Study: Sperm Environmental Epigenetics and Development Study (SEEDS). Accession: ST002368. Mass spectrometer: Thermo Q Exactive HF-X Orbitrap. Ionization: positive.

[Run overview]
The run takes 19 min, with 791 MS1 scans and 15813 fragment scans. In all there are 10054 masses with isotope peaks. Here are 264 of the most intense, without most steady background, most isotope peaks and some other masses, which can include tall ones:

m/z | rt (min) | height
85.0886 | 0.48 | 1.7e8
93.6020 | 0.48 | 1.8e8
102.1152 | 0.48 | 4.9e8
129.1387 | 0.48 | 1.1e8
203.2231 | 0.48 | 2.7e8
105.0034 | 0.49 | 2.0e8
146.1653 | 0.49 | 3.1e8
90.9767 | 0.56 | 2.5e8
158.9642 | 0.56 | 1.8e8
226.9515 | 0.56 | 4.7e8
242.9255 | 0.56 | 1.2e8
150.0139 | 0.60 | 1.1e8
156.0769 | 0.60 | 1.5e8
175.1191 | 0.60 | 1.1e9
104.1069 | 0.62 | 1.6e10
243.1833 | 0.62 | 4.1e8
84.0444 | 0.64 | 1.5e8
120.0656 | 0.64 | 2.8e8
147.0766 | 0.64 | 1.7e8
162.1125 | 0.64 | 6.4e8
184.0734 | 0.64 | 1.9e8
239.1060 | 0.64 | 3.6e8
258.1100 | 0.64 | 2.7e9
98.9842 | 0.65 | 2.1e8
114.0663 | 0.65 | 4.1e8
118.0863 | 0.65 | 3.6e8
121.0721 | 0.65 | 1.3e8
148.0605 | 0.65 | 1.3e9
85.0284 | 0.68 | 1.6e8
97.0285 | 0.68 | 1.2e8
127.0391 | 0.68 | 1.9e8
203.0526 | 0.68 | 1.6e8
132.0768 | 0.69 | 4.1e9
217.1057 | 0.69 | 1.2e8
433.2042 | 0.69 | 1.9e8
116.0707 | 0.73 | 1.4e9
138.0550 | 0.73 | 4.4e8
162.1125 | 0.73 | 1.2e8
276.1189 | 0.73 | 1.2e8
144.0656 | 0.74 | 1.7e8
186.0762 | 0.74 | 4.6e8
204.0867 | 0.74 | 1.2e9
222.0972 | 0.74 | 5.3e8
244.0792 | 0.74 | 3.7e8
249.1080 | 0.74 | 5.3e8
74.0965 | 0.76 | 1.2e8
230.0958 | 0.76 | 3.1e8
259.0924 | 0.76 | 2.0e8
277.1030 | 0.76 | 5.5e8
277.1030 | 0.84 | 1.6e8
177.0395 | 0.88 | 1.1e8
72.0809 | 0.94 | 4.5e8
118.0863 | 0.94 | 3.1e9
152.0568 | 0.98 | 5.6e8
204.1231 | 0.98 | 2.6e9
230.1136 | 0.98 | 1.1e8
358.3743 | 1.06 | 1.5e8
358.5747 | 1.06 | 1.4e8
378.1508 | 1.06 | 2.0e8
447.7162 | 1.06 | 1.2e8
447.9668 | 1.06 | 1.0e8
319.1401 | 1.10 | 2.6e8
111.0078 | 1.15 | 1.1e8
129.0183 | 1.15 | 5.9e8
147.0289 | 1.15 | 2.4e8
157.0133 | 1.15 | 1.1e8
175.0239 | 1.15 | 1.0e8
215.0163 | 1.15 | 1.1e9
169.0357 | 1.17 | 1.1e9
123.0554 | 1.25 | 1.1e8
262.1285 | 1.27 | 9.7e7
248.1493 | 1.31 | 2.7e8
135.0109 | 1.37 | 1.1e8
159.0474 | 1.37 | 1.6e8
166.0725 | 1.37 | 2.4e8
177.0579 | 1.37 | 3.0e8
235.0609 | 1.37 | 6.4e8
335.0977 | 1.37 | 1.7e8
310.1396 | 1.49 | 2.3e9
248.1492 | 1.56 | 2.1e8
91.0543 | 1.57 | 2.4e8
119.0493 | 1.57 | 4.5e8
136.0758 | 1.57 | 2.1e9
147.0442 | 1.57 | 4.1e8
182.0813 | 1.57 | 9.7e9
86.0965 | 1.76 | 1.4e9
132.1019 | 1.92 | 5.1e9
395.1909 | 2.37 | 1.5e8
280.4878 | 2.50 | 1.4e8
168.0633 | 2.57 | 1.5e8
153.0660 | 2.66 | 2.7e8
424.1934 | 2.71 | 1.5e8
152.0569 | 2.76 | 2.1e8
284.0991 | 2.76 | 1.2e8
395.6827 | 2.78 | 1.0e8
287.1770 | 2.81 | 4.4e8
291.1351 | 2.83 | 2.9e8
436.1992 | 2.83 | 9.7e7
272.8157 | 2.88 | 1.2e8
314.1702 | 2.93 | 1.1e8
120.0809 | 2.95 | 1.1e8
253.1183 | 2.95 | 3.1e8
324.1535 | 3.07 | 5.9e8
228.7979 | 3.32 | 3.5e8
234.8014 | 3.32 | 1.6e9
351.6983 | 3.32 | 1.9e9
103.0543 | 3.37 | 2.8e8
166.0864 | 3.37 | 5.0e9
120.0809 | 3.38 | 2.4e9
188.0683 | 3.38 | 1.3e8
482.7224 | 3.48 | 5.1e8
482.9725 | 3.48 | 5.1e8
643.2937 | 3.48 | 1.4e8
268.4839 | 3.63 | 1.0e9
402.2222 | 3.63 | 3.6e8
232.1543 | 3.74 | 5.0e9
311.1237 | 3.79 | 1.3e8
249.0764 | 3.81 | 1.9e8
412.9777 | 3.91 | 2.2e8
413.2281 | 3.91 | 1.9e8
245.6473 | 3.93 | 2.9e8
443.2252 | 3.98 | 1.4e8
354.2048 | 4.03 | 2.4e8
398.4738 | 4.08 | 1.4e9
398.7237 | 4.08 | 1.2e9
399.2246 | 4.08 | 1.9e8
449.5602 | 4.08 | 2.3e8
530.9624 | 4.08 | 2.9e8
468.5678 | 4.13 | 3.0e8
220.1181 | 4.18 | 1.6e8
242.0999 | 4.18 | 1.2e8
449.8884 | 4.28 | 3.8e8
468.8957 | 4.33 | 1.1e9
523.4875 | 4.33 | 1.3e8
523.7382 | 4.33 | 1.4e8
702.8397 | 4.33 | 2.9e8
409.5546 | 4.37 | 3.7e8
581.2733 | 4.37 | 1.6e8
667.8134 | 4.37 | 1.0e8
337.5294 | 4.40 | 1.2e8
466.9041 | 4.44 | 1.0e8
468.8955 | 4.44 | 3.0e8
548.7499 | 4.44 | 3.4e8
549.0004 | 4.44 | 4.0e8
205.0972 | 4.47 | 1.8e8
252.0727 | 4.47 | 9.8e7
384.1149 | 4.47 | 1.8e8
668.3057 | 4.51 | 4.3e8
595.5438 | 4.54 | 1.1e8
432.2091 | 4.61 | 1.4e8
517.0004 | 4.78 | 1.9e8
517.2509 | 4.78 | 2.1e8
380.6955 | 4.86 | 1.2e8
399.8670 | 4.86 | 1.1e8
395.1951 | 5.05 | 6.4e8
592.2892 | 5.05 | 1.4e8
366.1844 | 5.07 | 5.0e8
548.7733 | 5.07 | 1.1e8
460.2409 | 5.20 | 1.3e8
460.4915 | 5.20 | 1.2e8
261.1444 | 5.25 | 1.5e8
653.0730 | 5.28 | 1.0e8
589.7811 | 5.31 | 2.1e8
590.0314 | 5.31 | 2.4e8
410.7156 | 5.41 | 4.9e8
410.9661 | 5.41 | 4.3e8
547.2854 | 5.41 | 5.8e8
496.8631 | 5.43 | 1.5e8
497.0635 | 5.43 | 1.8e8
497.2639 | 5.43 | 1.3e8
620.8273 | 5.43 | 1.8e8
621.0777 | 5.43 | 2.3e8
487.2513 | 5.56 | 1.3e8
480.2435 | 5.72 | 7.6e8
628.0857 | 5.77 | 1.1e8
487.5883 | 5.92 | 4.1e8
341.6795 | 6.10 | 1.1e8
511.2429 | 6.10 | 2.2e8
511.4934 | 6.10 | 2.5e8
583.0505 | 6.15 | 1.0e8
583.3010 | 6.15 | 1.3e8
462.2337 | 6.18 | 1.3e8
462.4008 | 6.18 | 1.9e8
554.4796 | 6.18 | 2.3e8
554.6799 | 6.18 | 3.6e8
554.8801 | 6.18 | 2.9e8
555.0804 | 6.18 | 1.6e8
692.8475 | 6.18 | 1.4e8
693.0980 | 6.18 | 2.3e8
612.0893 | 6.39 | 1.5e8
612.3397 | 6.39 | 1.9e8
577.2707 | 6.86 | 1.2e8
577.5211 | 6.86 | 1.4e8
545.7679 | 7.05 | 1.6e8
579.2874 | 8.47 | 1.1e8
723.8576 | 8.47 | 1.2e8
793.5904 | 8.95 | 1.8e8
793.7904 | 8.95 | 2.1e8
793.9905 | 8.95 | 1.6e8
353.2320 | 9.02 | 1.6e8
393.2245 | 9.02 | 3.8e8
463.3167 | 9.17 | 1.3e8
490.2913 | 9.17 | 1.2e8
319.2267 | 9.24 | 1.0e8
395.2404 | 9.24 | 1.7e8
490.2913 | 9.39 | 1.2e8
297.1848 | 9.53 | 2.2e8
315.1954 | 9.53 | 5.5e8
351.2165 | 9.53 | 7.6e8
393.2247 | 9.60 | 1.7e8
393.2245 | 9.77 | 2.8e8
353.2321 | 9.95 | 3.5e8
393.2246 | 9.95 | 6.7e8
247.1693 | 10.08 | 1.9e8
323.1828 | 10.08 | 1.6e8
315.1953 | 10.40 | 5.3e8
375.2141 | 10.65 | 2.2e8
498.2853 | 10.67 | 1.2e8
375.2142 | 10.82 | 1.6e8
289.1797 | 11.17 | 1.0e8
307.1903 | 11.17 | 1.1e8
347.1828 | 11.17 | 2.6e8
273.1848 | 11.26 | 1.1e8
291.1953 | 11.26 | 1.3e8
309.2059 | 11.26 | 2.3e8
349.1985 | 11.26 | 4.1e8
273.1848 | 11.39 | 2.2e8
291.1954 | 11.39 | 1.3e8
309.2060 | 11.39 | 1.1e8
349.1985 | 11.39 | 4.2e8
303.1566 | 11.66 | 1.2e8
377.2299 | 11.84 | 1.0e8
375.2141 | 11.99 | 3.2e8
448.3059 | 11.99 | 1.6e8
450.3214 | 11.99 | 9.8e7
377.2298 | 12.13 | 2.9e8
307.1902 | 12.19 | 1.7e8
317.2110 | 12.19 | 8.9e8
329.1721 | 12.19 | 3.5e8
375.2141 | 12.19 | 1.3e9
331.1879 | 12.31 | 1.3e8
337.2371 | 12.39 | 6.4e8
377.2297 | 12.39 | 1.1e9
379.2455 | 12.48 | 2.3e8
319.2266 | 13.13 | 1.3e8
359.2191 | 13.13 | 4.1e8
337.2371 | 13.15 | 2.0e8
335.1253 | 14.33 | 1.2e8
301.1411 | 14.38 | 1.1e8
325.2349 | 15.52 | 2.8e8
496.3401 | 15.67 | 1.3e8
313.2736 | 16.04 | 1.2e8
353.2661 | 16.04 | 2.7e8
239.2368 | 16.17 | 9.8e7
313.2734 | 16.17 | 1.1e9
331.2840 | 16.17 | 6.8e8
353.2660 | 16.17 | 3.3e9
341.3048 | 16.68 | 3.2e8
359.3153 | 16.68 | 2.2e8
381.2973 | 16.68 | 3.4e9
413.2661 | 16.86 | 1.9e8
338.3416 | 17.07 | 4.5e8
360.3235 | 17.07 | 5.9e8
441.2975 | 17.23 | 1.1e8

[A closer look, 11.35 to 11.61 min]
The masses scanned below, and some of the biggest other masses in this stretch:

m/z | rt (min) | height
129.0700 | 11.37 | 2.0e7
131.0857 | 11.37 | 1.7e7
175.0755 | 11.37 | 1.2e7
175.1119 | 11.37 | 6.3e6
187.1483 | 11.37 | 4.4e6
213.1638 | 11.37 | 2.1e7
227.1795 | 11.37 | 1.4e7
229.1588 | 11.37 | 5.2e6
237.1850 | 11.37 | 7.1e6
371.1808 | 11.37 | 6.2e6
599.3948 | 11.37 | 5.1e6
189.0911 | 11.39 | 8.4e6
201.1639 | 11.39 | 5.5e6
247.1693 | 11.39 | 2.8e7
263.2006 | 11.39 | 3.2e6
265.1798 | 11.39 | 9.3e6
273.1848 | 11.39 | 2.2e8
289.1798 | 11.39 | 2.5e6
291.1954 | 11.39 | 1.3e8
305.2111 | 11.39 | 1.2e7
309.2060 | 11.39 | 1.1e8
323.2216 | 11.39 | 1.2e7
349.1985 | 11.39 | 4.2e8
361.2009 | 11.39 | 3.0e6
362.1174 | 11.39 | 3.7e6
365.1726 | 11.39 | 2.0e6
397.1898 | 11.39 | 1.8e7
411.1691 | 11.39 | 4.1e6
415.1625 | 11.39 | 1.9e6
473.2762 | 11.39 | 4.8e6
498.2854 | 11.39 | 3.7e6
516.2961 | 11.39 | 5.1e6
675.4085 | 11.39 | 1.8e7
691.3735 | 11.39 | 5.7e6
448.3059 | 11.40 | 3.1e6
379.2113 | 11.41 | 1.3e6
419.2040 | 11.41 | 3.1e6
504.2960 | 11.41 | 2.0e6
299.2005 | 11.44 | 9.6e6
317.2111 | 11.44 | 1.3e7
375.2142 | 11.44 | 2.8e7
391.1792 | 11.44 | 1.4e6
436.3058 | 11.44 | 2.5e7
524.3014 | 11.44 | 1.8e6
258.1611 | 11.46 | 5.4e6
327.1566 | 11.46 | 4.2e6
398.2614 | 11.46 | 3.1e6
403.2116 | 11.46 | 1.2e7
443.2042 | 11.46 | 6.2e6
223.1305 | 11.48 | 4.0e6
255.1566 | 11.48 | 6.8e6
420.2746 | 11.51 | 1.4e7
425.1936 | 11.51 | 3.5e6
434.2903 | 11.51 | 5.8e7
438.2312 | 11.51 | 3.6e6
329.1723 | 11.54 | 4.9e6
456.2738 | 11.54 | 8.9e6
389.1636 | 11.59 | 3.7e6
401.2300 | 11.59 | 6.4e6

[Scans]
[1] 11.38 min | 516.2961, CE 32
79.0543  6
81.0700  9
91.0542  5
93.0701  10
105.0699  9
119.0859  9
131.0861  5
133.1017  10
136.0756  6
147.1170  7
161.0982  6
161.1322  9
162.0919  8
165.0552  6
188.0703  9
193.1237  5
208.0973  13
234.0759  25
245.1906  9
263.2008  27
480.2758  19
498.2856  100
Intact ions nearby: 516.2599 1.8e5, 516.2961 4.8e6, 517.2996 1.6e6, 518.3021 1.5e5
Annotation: The ion is C29H42NO7+.
Annotated peaks:
m/z 498.2856 C29H40NO6+ (H2O lost)
m/z 480.2758 C29H38NO5+ (2 H2O lost)
m/z 263.2008 C17H27O2+
m/z 245.1906 C17H25O+
m/z 234.0759 C12H12NO4+
m/z 208.0973 C11H14NO3+
m/z 188.0703 C11H10NO2+
m/z 165.0552 C9H9O3+
m/z 162.0919 C10H12NO+
m/z 161.1322 C12H17+
m/z 147.1170 C11H15+
m/z 136.0756 C8H10NO+
m/z 133.1017 C10H13+
m/z 131.0861 C10H11+
m/z 119.0859 C9H11+
m/z 105.0699 C8H9+
m/z 93.0701 C7H9+
m/z 91.0542 C7H7+
m/z 81.0700 C6H9+
m/z 79.0543 C6H7+

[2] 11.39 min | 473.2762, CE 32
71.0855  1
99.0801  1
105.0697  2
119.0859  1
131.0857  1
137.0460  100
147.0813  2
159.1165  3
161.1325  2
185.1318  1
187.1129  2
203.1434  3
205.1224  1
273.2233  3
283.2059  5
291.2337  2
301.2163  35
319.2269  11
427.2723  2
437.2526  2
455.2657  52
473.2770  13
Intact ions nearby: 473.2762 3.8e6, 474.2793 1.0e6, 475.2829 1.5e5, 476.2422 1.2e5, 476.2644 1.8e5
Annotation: Precursor loses H2O to 455.2657. Candidate ion formulas, none certain: C25H37N4O5+, score 0.73. Top candidate: [M+H]+ of C25H36N4O5. Assuming C25H37N4O5+: fragment formulas: 455.2657 C25H35N4O4+, 319.2269 C20H31O3+, 301.2163 C20H29O2+, 283.2059 C20H27O+, 137.0460 C5H5N4O+. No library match.

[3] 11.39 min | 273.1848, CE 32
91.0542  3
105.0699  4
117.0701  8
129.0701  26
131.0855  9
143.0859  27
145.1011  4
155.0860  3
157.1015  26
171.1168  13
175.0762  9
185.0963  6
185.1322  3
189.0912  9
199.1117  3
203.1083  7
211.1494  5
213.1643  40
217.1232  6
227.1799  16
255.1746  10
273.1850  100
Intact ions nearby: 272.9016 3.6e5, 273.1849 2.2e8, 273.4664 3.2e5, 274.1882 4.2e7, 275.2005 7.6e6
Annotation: The ion is C18H25O2+. Possibly formed in the source.
Annotated peaks:
m/z 273.1850 C18H25O2+ (precursor)
m/z 255.1746 C18H23O+ (H2O lost)
m/z 227.1799 C17H23+ (CH2O2 lost)
m/z 217.1232 C14H17O2+ (C4H8 lost)
m/z 213.1643 C16H21+ (C2H4O2 lost)
m/z 199.1117 C14H15O+ (C4H10O lost)
m/z 189.0912 C12H13O2+ (C6H12 lost)
m/z 185.1322 C14H17+ (C4H8O2 lost)
m/z 185.0963 C13H13O+ (C5H12O lost)
m/z 175.0762 C11H11O2+ (C7H14 lost)
m/z 171.1168 C13H15+ (C5H10O2 lost)
m/z 157.1015 C12H13+ (C6H12O2 lost)
m/z 155.0860 C12H11+ (C6H14O2 lost)
m/z 145.1011 C11H13+ (C7H12O2 lost)
m/z 143.0859 C11H11+ (C7H14O2 lost)
m/z 131.0855 C10H11+ (C8H14O2 lost)
m/z 129.0701 C10H9+ (C8H16O2 lost)
m/z 117.0701 C9H9+ (C9H16O2 lost)
m/z 105.0699 C8H9+ (C10H16O2 lost)
m/z 91.0542 C7H7+ (C11H18O2 lost)

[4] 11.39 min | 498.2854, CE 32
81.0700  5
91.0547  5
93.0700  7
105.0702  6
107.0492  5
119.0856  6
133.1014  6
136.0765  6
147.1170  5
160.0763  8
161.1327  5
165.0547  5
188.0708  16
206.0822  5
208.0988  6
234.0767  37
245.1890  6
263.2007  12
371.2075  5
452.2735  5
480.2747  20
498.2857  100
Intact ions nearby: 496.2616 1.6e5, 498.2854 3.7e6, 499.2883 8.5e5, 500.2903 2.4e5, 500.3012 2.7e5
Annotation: Tentative composition C29H40NO6+.
Annotated peaks:
m/z 498.2857 C29H40NO6+ (precursor)
m/z 480.2747 C29H38NO5+ (H2O lost)
m/z 263.2007 C17H27O2+
m/z 234.0767 C12H12NO4+
m/z 206.0822 C11H12NO3+
m/z 188.0708 C11H10NO2+
m/z 165.0547 C9H9O3+
m/z 161.1327 C12H17+
m/z 160.0763 C10H10NO+
m/z 147.1170 C11H15+
m/z 136.0765 C8H10NO+
m/z 133.1014 C10H13+
m/z 119.0856 C9H11+
m/z 107.0492 C7H7O+
m/z 105.0702 C8H9+
m/z 93.0700 C7H9+
m/z 91.0547 C7H7+
m/z 81.0700 C6H9+

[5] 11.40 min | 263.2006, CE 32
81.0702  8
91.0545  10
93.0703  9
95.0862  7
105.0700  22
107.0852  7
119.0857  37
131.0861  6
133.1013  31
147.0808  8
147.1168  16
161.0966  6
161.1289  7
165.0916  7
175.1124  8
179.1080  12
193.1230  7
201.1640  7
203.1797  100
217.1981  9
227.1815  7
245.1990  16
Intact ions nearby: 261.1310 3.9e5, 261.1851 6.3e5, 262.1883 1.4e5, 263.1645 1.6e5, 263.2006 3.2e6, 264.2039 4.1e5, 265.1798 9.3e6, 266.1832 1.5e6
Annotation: Precursor loses C2H4O2 to 203.1797. Candidate ion formulas, none certain: C17H27O2+, score 0.89. Assuming C17H27O2+: fragments: 203.1797 C15H23+, 201.1640 C15H21+, 193.1230 C12H17O2+, 175.1124 C12H15O+, 165.0916 C10H13O2+, 161.0966 C11H13O+, 147.1168 C11H15+, 147.0808 C10H11O+, 133.1013 C10H13+, 131.0861 C10H11+, 119.0857 C9H11+, 107.0852 C8H11+, 105.0700 C8H9+, 95.0862 C7H11+, 93.0703 C7H9+, 91.0545 C7H7+, 81.0702 C6H9+. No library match.

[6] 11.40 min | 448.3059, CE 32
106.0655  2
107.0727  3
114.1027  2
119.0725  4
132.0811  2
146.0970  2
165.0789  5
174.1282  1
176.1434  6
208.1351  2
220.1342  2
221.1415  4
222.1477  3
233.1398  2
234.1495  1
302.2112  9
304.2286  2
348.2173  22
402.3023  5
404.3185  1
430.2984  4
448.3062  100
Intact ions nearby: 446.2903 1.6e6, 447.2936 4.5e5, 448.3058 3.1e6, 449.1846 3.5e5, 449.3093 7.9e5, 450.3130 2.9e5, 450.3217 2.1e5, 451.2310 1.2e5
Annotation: The ion is C26H42NO5+.
Annotated peaks:
m/z 448.3062 C26H42NO5+ (precursor)
m/z 348.2173 C20H30NO4+ (C6H12O lost)
m/z 302.2112 C19H28NO2+ (C7H14O3 lost)
m/z 234.1495 C14H20NO2+
m/z 221.1415 C13H19NO2+•
m/z 220.1342 C13H18NO2+
m/z 176.1434 C12H18N+
m/z 174.1282 C12H16N+
m/z 165.0789 C9H11NO2+•
m/z 146.0970 C10H12N+
m/z 132.0811 C9H10N+
m/z 119.0725 C8H9N+•
m/z 107.0727 C7H9N+•
m/z 106.0655 C7H8N+

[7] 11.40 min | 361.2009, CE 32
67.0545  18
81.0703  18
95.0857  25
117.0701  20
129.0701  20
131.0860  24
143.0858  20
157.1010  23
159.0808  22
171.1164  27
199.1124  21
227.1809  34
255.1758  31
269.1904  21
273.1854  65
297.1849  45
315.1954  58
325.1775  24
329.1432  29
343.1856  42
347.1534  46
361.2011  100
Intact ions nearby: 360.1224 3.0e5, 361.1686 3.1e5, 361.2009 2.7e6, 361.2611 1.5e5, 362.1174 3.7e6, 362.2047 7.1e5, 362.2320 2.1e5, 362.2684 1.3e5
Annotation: The ion is C21H29O5+.
Annotated peaks:
m/z 361.2011 C21H29O5+ (precursor)
m/z 315.1954 C20H27O3+ (CH2O2 lost)
m/z 297.1849 C20H25O2+ (CH2O2 + H2O lost)
m/z 273.1854 C18H25O2+ (C3H4O3 lost)
m/z 269.1904 C19H25O+ (C2H4O4 lost)
m/z 199.1124 C14H15O+ (C7H14O4 lost)
m/z 171.1164 C13H15+ (C8H14O5 lost)
m/z 159.0808 C11H11O+
m/z 157.1010 C12H13+
m/z 143.0858 C11H11+
m/z 131.0860 C10H11+
m/z 129.0701 C10H9+
m/z 117.0701 C9H9+
m/z 95.0857 C7H11+
m/z 81.0703 C6H9+
m/z 67.0545 C5H7+
Candidates for C21H28O5 [M+H]+, with the chance of each:
Aldosterone, CC12CCC(=O)C=C1CCC1C2C(O)CC2(C=O)C(C(=O)CO)CCC12, p=17%
other, p=83%

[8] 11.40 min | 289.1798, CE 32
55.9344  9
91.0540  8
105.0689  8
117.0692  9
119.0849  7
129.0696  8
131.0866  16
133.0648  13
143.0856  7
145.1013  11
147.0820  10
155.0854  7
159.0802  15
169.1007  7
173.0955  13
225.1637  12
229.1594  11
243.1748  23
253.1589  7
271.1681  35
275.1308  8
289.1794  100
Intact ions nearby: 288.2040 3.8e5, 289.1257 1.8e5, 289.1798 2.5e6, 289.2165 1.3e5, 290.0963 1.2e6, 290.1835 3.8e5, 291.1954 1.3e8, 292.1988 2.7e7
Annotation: The ion is C18H25O3+.
Annotated peaks:
m/z 289.1794 C18H25O3+ (precursor)
m/z 253.1589 C18H21O+ (2 H2O lost)
m/z 243.1748 C17H23O+ (CH2O2 lost)
m/z 229.1594 C16H21O+ (C2H4O2 lost)
m/z 225.1637 C17H21+ (CH2O2 + H2O lost)
m/z 173.0955 C12H13O+ (C6H12O2 lost)
m/z 169.1007 C13H13+ (C5H12O3 lost)
m/z 159.0802 C11H11O+ (C7H14O2 lost)
m/z 155.0854 C12H11+ (C6H14O3 lost)
m/z 145.1013 C11H13+ (C7H12O3 lost)
m/z 143.0856 C11H11+ (C7H14O3 lost)
m/z 133.0648 C9H9O+ (C9H16O2 lost)
m/z 131.0866 C10H11+ (C8H14O3 lost)
m/z 129.0696 C10H9+ (C8H16O3 lost)
m/z 119.0849 C9H11+ (C9H14O3 lost)
m/z 117.0692 C9H9+ (C9H16O3 lost)
m/z 91.0540 C7H7+ (C11H18O3 lost)

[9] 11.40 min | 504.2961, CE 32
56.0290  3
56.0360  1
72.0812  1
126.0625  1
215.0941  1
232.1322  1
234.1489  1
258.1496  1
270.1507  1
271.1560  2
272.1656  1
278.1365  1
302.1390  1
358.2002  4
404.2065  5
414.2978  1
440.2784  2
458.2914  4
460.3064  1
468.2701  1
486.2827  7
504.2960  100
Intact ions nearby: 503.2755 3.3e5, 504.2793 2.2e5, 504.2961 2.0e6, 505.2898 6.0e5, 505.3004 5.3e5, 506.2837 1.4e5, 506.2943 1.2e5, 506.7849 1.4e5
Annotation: Tentative composition C28H42NO7+.
Annotated peaks:
m/z 504.2960 C28H42NO7+ (precursor)
m/z 460.3064 C27H42NO5+ (CO2 lost)
m/z 458.2914 C27H40NO5+ (CH2O2 lost)
m/z 440.2784 C24H40O7+•
m/z 404.2065 C22H30NO6+ (C6H12O lost)
m/z 358.2002 C18H30O7+•
m/z 302.1390 C17H20NO4+
m/z 272.1656 C17H22NO2+
m/z 271.1560 C17H21NO2+•
m/z 258.1496 C16H20NO2+
m/z 234.1489 C14H20NO2+
m/z 215.0941 C13H13NO2+•
m/z 72.0812 C4H10N+

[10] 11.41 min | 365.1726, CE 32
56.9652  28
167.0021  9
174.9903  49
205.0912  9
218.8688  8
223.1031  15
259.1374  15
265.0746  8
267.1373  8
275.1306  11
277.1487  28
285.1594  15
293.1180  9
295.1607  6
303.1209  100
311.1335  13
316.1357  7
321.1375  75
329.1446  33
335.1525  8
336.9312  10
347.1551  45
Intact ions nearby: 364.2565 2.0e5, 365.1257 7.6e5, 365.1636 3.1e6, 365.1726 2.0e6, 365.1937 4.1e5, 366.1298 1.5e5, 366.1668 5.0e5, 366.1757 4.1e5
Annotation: Tentative composition C21H26NaO4+. This ion alone may not settle the call. Much of the strong signal is not assigned to this ion. The spectrum may be mixed.

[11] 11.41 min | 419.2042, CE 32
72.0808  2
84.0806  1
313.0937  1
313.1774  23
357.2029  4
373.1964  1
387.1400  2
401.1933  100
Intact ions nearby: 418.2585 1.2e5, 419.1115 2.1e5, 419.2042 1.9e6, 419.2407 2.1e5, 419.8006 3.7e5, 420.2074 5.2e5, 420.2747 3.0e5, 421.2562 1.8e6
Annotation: C21H32NaO7+; most likely C21H32O7 as [M+Na]+. No structure assigned.
Annotated peaks:
m/z 401.1933 C21H30NaO6+ (H2O lost)
m/z 357.2029 C20H30NaO4+ (CH2O3 lost)
m/z 313.1774 C18H26NaO3+ (C3H6O4 lost)

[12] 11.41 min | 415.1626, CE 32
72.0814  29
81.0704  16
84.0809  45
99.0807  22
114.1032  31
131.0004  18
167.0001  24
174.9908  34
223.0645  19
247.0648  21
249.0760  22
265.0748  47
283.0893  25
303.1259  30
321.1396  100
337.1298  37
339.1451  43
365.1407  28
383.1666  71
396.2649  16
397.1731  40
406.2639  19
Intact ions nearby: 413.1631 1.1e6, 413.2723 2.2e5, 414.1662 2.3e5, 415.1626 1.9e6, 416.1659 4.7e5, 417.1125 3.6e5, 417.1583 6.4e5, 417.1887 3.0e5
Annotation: By mass alone: 99.0807 C6H11O+, 84.0809 C5H10N+, 81.0704 C6H9+, 72.0814 C4H10N+. No confident formula. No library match.

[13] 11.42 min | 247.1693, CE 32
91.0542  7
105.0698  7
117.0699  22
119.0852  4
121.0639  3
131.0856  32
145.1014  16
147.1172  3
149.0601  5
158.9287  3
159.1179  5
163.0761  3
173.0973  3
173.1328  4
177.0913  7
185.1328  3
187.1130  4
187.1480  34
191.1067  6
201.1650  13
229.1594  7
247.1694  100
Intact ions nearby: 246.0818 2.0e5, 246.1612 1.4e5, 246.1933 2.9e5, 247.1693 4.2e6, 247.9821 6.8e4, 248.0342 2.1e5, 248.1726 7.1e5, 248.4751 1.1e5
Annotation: The ion is C16H23O2+.
Annotated peaks:
m/z 247.1694 C16H23O2+ (precursor)
m/z 229.1594 C16H21O+ (H2O lost)
m/z 201.1650 C15H21+ (CH2O2 lost)
m/z 191.1067 C12H15O2+ (C4H8 lost)
m/z 187.1480 C14H19+ (C2H4O2 lost)
m/z 185.1328 C14H17+ (C2H6O2 lost)
m/z 177.0913 C11H13O2+ (C5H10 lost)
m/z 173.1328 C13H17+ (C3H6O2 lost)
m/z 163.0761 C10H11O2+ (C6H12 lost)
m/z 159.1179 C12H15+ (C4H8O2 lost)
m/z 149.0601 C9H9O2+ (C7H14 lost)
m/z 147.1172 C11H15+ (C5H8O2 lost)
m/z 145.1014 C11H13+ (C5H10O2 lost)
m/z 131.0856 C10H11+ (C6H12O2 lost)
m/z 119.0852 C9H11+ (C7H12O2 lost)
m/z 117.0699 C9H9+ (C7H14O2 lost)
m/z 105.0698 C8H9+ (C8H14O2 lost)
m/z 91.0542 C7H7+ (C9H16O2 lost)

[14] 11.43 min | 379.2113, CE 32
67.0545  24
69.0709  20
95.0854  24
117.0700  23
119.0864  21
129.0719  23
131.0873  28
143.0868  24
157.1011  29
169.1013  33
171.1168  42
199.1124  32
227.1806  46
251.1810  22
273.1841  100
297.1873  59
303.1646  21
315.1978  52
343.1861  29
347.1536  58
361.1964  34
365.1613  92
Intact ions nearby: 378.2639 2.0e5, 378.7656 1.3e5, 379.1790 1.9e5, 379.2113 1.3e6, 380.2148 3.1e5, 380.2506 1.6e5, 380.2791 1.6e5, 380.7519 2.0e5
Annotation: The ion is C21H31O6+.

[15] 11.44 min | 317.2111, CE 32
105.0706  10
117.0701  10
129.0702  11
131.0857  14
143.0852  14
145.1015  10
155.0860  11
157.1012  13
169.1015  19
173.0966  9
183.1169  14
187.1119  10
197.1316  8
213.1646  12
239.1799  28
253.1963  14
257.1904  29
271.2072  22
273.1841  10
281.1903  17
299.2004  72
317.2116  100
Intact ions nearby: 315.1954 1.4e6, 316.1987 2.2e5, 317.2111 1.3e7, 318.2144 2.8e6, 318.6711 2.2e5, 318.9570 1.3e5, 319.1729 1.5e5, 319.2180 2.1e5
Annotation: The ion is C20H29O3+.
Annotated peaks:
m/z 317.2116 C20H29O3+ (precursor)
m/z 299.2004 C20H27O2+ (H2O lost)
m/z 281.1903 C20H25O+ (2 H2O lost)
m/z 257.1904 C18H25O+ (C2H4O2 lost)
m/z 253.1963 C19H25+ (CH2O2 + H2O lost)
m/z 239.1799 C18H23+ (C2H6O3 lost)
m/z 213.1646 C16H21+ (C4H8O3 lost)
m/z 187.1119 C13H15O+ (C7H14O2 lost)
m/z 183.1169 C14H15+ (C6H14O3 lost)
m/z 173.0966 C12H13O+ (C8H16O2 lost)
m/z 169.1015 C13H13+ (C7H16O3 lost)
m/z 157.1012 C12H13+ (C8H16O3 lost)
m/z 155.0860 C12H11+ (C8H18O3 lost)
m/z 145.1015 C11H13+ (C9H16O3 lost)
m/z 143.0852 C11H11+ (C9H18O3 lost)
m/z 131.0857 C10H11+ (C10H18O3 lost)
m/z 129.0702 C10H9+ (C10H20O3 lost)
m/z 117.0701 C9H9+
m/z 105.0706 C8H9+

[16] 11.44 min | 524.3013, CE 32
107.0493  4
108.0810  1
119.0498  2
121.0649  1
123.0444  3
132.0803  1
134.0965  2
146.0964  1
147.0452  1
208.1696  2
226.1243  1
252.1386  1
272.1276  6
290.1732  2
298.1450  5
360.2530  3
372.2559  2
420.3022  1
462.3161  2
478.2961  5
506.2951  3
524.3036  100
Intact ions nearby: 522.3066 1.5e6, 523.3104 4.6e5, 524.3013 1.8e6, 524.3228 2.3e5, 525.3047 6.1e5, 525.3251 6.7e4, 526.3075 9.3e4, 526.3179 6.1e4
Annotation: Precursor loses CH2O2 to 478.2961. By mass alone: 146.0964 C10H12N+, 134.0965 C9H12N+, 123.0444 C7H7O2+, 121.0649 C8H9O+, 108.0810 C7H10N+, 107.0493 C7H7O+. No confident formula. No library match.

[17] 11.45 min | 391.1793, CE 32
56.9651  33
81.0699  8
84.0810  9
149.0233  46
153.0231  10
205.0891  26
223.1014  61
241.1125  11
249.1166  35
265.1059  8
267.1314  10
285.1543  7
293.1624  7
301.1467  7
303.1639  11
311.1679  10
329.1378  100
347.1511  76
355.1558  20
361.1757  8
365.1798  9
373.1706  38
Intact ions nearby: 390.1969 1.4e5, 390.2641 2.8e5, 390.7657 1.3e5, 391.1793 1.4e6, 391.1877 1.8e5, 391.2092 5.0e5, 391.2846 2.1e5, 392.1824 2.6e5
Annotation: By mass alone: 84.0810 C5H10N+, 81.0699 C6H9+. No confident formula. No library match.

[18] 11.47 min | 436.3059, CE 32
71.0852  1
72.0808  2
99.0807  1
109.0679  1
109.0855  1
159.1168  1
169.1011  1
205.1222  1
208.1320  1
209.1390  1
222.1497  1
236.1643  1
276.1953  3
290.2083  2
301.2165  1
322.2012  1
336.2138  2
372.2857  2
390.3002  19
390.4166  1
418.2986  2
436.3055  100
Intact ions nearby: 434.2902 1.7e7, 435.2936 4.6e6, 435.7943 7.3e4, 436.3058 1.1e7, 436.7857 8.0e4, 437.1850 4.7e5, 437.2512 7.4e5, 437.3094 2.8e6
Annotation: The ion is C25H42NO5+.
Annotated peaks:
m/z 436.3055 C25H42NO5+ (precursor)
m/z 390.3002 C24H40NO3+ (CH2O2 lost)
m/z 276.1953 C17H26NO2+ (C8H16O3 lost)
m/z 236.1643 C14H22NO2+
m/z 205.1222 C13H17O2+
m/z 159.1168 C12H15+
m/z 99.0807 C6H11O+
m/z 72.0808 C4H10N+
m/z 71.0852 C5H11+

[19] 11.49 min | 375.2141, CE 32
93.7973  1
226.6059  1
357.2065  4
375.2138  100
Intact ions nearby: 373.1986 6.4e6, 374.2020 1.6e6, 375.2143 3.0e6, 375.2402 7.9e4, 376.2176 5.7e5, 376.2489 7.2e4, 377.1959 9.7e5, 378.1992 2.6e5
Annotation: The ion is C20H32NaO5+. This scan alone may not settle the call.

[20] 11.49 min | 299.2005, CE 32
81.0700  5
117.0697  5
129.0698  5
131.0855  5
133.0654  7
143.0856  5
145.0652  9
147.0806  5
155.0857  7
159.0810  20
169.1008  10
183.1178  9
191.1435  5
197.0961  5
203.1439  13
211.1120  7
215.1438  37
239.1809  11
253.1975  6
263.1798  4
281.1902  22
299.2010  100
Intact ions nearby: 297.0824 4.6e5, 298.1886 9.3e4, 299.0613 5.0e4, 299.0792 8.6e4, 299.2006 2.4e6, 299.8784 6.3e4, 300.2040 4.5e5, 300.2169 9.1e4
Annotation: The ion is C20H27O2+.
Annotated peaks:
m/z 299.2010 C20H27O2+ (precursor)
m/z 281.1902 C20H25O+ (H2O lost)
m/z 263.1798 C20H23+ (2 H2O lost)
m/z 215.1438 C15H19O+ (C5H8O lost)
m/z 211.1120 C15H15O+ (C5H12O lost)
m/z 203.1439 C14H19O+ (C6H8O lost)
m/z 197.0961 C14H13O+ (C6H14O lost)
m/z 191.1435 C13H19O+ (C7H8O lost)
m/z 183.1178 C14H15+ (C6H12O2 lost)
m/z 169.1008 C13H13+ (C7H14O2 lost)
m/z 159.0810 C11H11O+ (C9H16O lost)
m/z 155.0857 C12H11+ (C8H16O2 lost)
m/z 147.0806 C10H11O+ (C10H16O lost)
m/z 145.0652 C10H9O+ (C10H18O lost)
m/z 143.0856 C11H11+ (C9H16O2 lost)
m/z 133.0654 C9H9O+ (C11H18O lost)
m/z 131.0855 C10H11+ (C10H16O2 lost)
m/z 129.0698 C10H9+ (C10H18O2 lost)
m/z 117.0697 C9H9+ (C11H18O2 lost)
m/z 81.0700 C6H9+

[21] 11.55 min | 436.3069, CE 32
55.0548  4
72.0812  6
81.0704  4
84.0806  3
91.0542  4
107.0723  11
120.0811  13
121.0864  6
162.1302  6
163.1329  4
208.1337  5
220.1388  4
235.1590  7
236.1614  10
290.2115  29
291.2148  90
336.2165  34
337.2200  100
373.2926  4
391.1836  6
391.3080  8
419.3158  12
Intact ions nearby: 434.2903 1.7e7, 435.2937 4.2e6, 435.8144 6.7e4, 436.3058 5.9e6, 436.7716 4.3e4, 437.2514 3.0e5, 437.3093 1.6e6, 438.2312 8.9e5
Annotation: Tentative composition C25H42NO5+. This scan alone may not settle the call.

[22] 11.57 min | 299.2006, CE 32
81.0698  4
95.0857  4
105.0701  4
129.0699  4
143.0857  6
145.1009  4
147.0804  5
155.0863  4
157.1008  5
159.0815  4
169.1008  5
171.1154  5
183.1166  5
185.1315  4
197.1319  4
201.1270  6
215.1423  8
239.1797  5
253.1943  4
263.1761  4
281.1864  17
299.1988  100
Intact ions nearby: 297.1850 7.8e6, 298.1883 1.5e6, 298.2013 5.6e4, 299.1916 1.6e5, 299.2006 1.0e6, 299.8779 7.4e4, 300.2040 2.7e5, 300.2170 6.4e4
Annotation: Precursor loses CH2O2 to 253.1943, C2H4O2 to 239.1797. By mass alone: 169.1008 C13H13+, 155.0863 C12H11+, 145.1009 C11H13+, 143.0857 C11H11+, 129.0699 C10H9+, 105.0701 C8H9+, 95.0857 C7H11+, 81.0698 C6H9+. No confident formula. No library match.

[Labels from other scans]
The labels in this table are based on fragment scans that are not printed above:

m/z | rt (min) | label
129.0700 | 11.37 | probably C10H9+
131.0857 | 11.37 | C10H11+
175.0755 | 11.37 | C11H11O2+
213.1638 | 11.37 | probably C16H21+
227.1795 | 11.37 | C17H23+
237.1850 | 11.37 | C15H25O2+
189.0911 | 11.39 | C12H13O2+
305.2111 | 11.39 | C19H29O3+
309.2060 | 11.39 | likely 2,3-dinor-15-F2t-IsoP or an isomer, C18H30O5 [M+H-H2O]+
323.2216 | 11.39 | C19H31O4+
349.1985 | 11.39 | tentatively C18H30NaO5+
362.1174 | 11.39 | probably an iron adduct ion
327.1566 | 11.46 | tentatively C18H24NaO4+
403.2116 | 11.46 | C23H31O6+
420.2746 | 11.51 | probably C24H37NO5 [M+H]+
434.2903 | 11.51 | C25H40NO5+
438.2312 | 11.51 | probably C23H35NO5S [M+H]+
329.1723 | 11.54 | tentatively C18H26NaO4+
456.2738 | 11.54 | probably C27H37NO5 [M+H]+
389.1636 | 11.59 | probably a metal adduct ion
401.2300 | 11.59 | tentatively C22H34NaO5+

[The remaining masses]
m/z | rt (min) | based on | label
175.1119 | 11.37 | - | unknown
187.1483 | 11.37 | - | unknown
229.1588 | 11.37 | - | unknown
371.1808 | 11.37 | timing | probably [M+2Na-H]+ of the molecule that gives 309.2060 (likely 2,3-dinor-15-F2t-IsoP or an isomer)
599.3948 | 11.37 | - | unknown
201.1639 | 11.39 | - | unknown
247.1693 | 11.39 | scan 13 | C16H23O2+
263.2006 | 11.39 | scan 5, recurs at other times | unknown (perhaps background, or a peak's tail)
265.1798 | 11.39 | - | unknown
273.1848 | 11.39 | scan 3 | C18H25O2+
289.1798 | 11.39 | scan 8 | C18H25O3+
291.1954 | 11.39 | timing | probably [M+H-2H2O]+ of the molecule that gives 309.2060 (likely 2,3-dinor-15-F2t-IsoP or an isomer)
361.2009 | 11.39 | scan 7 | C21H29O5+
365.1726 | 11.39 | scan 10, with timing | tentatively C21H26NaO4+ (the spectrum may be mixed), though it may just be [M+K]+ of the molecule that gives 349.1985 (tentatively C18H30O5)
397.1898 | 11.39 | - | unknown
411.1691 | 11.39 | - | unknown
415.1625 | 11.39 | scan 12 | unknown
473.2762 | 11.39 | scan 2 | unknown
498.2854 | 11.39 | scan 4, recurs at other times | tentatively C29H40NO6+ (perhaps background, or a peak's tail)
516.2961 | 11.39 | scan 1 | C29H42NO7+
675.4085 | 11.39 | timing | probably [2M+Na]+ of the molecule that gives 309.2060 (likely 2,3-dinor-15-F2t-IsoP or an isomer)
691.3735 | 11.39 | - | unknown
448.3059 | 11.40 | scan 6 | C26H42NO5+
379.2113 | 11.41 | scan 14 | probably C21H31O6+
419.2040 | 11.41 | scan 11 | probably C21H32O7 [M+Na]+
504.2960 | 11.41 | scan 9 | tentatively C28H42NO7+
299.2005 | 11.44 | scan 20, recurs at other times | C20H27O2+ (perhaps background, or a peak's tail)
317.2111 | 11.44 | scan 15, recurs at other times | C20H29O3+ (perhaps background, or a peak's tail)
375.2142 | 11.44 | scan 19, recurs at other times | probably C20H32NaO5+ (perhaps background, or a peak's tail)
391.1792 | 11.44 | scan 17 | unknown
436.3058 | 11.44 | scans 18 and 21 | C25H42NO5+
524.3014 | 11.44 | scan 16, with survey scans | probably an isotope peak of 522.3068
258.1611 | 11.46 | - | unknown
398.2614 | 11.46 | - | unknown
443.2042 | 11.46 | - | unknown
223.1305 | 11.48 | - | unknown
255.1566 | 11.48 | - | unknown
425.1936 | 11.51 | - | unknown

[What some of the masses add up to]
- At 11.39 min, 4 masses probably come from one molecule, likely 2,3-dinor-15-F2t-IsoP or an isomer (C18H30O5): 309.2060 [M+H-H2O]+, 291.1954 [M+H-2H2O]+, 371.1808 [M+2Na-H]+ and 675.4085 [2M+Na]+.